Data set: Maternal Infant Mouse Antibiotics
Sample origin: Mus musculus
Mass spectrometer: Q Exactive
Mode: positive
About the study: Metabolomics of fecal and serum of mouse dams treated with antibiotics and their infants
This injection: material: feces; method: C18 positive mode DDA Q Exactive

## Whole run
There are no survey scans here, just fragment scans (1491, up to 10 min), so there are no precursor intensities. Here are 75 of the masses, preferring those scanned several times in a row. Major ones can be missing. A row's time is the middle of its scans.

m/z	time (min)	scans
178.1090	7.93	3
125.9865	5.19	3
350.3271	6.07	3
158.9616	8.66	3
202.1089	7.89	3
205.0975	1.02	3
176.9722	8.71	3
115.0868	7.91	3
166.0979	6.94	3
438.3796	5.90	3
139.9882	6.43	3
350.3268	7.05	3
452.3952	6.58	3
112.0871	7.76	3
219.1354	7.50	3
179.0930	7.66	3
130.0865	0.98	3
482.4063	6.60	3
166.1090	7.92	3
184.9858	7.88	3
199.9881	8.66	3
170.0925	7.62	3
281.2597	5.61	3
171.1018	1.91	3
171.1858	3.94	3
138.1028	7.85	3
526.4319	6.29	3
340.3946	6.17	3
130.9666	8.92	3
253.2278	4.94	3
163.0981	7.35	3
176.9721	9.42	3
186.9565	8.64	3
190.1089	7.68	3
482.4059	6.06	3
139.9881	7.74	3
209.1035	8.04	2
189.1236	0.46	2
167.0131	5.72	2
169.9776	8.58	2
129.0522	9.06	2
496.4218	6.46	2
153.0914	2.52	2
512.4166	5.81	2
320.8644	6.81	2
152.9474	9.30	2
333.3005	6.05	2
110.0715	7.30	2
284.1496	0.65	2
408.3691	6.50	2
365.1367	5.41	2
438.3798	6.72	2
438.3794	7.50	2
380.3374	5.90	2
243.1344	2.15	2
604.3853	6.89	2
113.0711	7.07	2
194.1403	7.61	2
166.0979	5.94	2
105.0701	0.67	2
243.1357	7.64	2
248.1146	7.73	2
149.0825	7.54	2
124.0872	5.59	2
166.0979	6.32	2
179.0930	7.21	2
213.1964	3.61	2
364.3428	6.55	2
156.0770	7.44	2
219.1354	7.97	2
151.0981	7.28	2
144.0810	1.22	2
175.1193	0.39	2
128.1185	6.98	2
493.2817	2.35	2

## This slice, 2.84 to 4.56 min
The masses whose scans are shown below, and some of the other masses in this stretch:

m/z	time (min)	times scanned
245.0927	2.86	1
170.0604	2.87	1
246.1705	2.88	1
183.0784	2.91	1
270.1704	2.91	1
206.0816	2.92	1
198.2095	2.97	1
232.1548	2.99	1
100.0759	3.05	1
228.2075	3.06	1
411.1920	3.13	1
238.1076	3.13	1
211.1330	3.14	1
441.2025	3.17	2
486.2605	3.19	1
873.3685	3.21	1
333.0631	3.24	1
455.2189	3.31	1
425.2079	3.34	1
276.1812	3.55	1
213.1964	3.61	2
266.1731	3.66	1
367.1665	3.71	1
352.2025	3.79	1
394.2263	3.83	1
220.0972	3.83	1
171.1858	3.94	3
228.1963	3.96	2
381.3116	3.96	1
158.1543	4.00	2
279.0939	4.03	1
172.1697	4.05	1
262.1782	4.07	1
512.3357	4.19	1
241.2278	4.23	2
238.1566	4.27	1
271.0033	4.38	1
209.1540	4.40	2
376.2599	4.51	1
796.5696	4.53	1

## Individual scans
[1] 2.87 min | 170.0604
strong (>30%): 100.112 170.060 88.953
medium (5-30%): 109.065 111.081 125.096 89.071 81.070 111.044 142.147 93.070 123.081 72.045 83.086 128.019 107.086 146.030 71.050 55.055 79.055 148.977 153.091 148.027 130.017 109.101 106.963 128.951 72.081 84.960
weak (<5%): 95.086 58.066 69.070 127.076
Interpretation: Best ion formula, uncertain: C11H8NO+. May be an in-source fragment. Much of the strong signal is not assigned to this ion.

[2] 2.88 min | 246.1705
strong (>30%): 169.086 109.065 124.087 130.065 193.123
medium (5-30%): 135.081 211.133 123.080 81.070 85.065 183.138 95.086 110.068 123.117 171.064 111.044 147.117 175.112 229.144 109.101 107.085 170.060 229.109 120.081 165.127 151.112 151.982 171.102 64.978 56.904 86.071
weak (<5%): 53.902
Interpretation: Composition C12H24NO4+; not identified further.
Peaks: 229.144: C12H21O4+; 211.133: C12H19O3+; 193.123: C12H17O2+; 183.138: C11H19O2+; 175.112: C12H15O+; 171.102: C9H15O3+; 169.086: C9H13O3+; 165.127: C11H17O+; 151.112: C10H15O+; 147.117: C11H15+; 135.081: C9H11O+; 123.117: C9H15+; 123.080: C8H11O+; 111.044: C6H7O2+; 109.101: C8H13+; 109.065: C7H9O+; 107.085: C8H11+; 95.086: C7H11+; 85.065: C5H9O+; 81.070: C6H9+

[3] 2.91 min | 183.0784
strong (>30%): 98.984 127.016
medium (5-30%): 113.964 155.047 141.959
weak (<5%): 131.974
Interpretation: C6H15O4P, seen as [M+H]+; assigned to Triethyl phosphate, CCOP(=O)(OCC)OCC.
Structure candidates for C6H15O4P [M+H]+, most likely first: 0.97 Triethyl phosphate, CCOP(=O)(OCC)OCC; 0.03 other
Peaks: 155.047: C4H12O4P+; 127.016: C2H8O4P+; 98.984: H4O4P+

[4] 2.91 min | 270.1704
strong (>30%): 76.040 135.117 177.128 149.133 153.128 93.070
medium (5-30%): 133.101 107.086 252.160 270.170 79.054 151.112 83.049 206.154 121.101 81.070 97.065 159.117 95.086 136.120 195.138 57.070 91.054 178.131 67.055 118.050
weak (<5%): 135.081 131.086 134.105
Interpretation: Ion C14H24NO4+, likely [M+H]+ of C14H23NO4; structure open. Class: Carboxylic acids and derivatives.
Structure candidates for C14H23NO4 [M+H]+, most likely first: 0.12 CCCCCC1C(=O)CCC1CC(=O)NCC(=O)O (in silico); 0.88 other
Peaks: 270.170: C14H24NO4+ (precursor); 252.160: C14H22NO3+; 206.154: C13H20NO+; 195.138: C12H19O2+; 177.128: C12H17O+; 159.117: C12H15+; 153.128: C10H17O+; 151.112: C10H15O+; 149.133: C11H17+; 135.117: C10H15+; 135.081: C9H11O+; 133.101: C10H13+; 131.086: C10H11+; 121.101: C9H13+; 118.050: C4H8NO3+; 107.086: C8H11+; 97.065: C6H9O+; 95.086: C7H11+; 93.070: C7H9+; 91.054: C7H7+; 83.049: C5H7O+; 81.070: C6H9+; 79.054: C6H7+; 76.040: C2H6NO2+; 67.055: C5H7+; 57.070: C4H9+

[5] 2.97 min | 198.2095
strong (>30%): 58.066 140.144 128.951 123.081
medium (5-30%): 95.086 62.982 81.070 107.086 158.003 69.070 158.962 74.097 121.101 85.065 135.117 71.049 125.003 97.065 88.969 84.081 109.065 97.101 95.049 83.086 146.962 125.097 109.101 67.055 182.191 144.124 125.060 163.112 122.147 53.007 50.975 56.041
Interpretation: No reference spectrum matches. No confident formula. Small ions: 140.144 C9H18N+.

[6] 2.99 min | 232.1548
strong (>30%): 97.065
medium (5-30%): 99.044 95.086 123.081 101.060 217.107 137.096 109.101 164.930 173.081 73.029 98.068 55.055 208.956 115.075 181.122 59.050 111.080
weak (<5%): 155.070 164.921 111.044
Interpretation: Ion C11H22NO4+, likely [M+NH4]+ of C11H18O4; structure open.
Peaks: 173.081: C8H13O4+; 155.070: C8H11O3+; 137.096: C9H13O+; 123.081: C8H11O+; 115.075: C6H11O2+; 111.080: C7H11O+; 111.044: C6H7O2+; 109.101: C8H13+; 101.060: C5H9O2+; 99.044: C5H7O2+; 97.065: C6H9O+; 95.086: C7H11+; 73.029: C3H5O2+; 59.050: C3H7O+; 55.055: C4H7+

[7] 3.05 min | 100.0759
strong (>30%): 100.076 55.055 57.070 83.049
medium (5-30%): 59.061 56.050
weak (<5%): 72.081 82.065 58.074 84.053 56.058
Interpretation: Composition C5H10NO+; not identified further.
Peaks: 100.076: C5H10NO+ (precursor); 83.049: C5H7O+; 82.065: C5H8N+; 72.081: C4H10N+; 57.070: C4H9+; 56.050: C3H6N+; 55.055: C4H7+

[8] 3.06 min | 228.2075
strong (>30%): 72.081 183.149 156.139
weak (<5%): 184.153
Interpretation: Composition C12H26N3O+; not identified further.
Peaks: 183.149: C10H19N2O+; 156.139: C9H18NO+; 72.081: C4H10N+

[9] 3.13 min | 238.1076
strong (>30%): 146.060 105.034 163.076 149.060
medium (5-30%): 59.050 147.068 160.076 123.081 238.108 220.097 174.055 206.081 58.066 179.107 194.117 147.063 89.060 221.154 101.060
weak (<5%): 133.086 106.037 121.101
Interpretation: Ion C12H16NO4+, likely [M+H]+ of C12H15NO4; structure open.
Peaks: 238.108: C12H16NO4+ (precursor); 220.097: C12H14NO3+; 206.081: C11H12NO3+; 194.117: C11H16NO2+; 179.107: C11H15O2+; 174.055: C10H8NO2+; 163.076: C10H11O2+; 160.076: C10H10NO+; 149.060: C9H9O2+; 147.068: C9H9NO+•; 146.060: C9H8NO+; 133.086: C6H13O3+; 123.081: C8H11O+; 121.101: C9H13+; 105.034: C7H5O+; 101.060: C5H9O2+; 89.060: C4H9O2+; 59.050: C3H7O+; 58.066: C3H8N+

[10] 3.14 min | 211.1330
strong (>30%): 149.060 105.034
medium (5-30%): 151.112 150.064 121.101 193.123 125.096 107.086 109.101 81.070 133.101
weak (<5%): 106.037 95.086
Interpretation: Composition C12H19O3+; not identified further.
Peaks: 193.123: C12H17O2+; 151.112: C10H15O+; 149.060: C9H9O2+; 133.101: C10H13+; 125.096: C8H13O+; 121.101: C9H13+; 109.101: C8H13+; 107.086: C8H11+; 105.034: C7H5O+; 95.086: C7H11+; 81.070: C6H9+

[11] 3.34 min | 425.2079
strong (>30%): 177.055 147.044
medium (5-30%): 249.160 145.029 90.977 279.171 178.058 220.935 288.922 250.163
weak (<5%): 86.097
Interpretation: Ion C24H29N2O5+, likely [M+H]+ of C24H28N2O5; structure open.
Structure candidates for C24H28N2O5 [M+H]+, most likely first: 0.22 COc1cc(C=CC(=O)NCCCCCNC(=O)C=Cc2ccc(O)cc2)ccc1O (in silico); 0.78 other
Peaks: 279.171: C15H23N2O3+; 249.160: C14H21N2O2+; 177.055: C10H9O3+; 147.044: C9H7O2+; 145.029: C9H5O2+; 86.097: C5H12N+

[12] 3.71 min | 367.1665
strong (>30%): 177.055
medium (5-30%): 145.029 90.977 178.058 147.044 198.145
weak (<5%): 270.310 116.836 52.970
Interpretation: [M+H]+ of C21H22N2O4; best candidate, uncertain: COc1ccc2[nH]cc(CCNC(=O)C=Cc3ccc(O)c(OC)c3)c2c1.
Structure candidates for C21H22N2O4 [M+H]+, most likely first: 0.54 COc1ccc2[nH]cc(CCNC(=O)C=Cc3ccc(O)c(OC)c3)c2c1; 0.46 other
Peaks: 177.055: C10H9O3+; 147.044: C9H7O2+; 145.029: C9H5O2+

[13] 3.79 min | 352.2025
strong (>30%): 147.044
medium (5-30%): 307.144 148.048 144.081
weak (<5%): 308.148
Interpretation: Best ion formula, uncertain: C21H26N3O2+.
Peaks: 307.144: C19H19N2O2+; 147.044: C9H7O2+; 144.081: C10H10N+

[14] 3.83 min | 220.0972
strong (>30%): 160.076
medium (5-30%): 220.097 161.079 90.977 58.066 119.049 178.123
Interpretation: Composition C12H14NO3+; not identified further. Class: Indoles and derivatives.
Peaks: 220.097: C12H14NO3+ (precursor); 160.076: C10H10NO+; 119.049: C8H7O+; 58.066: C3H8N+

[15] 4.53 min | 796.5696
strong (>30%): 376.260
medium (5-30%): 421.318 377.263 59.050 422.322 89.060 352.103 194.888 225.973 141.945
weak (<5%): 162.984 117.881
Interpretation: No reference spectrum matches. No confident formula. Small ions: 89.060 C4H9O2+, 59.050 C3H7O+.

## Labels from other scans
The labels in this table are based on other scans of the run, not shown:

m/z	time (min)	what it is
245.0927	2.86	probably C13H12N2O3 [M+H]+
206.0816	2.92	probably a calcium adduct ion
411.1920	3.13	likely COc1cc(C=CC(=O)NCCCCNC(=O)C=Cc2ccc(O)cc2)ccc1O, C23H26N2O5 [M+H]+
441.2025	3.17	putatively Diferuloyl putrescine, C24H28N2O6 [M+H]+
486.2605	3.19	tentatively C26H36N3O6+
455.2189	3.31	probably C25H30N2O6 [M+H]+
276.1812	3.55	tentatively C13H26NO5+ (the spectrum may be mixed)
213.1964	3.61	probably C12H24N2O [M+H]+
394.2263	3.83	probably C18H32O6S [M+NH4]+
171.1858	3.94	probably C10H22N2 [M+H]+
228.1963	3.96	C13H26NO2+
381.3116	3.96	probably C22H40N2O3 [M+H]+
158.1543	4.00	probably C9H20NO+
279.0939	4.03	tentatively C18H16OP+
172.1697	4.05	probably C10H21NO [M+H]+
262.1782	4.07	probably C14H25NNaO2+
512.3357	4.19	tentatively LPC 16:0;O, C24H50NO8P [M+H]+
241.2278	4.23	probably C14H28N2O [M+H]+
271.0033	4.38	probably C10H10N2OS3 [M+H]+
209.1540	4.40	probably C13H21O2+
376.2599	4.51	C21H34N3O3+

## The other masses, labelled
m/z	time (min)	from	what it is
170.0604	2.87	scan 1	tentatively C11H8NO+ (the spectrum may be mixed)
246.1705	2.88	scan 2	C12H24NO4+
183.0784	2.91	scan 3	Triethyl phosphate, C6H15O4P [M+H]+, usually a lab contaminant
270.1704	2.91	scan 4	probably C14H23NO4 [M+H]+
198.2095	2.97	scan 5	unlabelled
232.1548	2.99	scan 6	probably C11H18O4 [M+NH4]+
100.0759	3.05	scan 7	C5H10NO+
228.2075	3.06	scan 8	C12H26N3O+
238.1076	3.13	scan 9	probably C12H15NO4 [M+H]+
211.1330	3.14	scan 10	C12H19O3+
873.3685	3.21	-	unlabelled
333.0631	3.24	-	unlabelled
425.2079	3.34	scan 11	probably C24H28N2O5 [M+H]+
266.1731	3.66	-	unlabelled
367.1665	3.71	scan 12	tentatively COc1ccc2[nH]cc(CCNC(=O)C=Cc3ccc(O)c(OC)c3)c2c1, C21H22N2O4 [M+H]+
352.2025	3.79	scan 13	tentatively C21H26N3O2+
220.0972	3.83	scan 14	C12H14NO3+
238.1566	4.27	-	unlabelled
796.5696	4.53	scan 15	unlabelled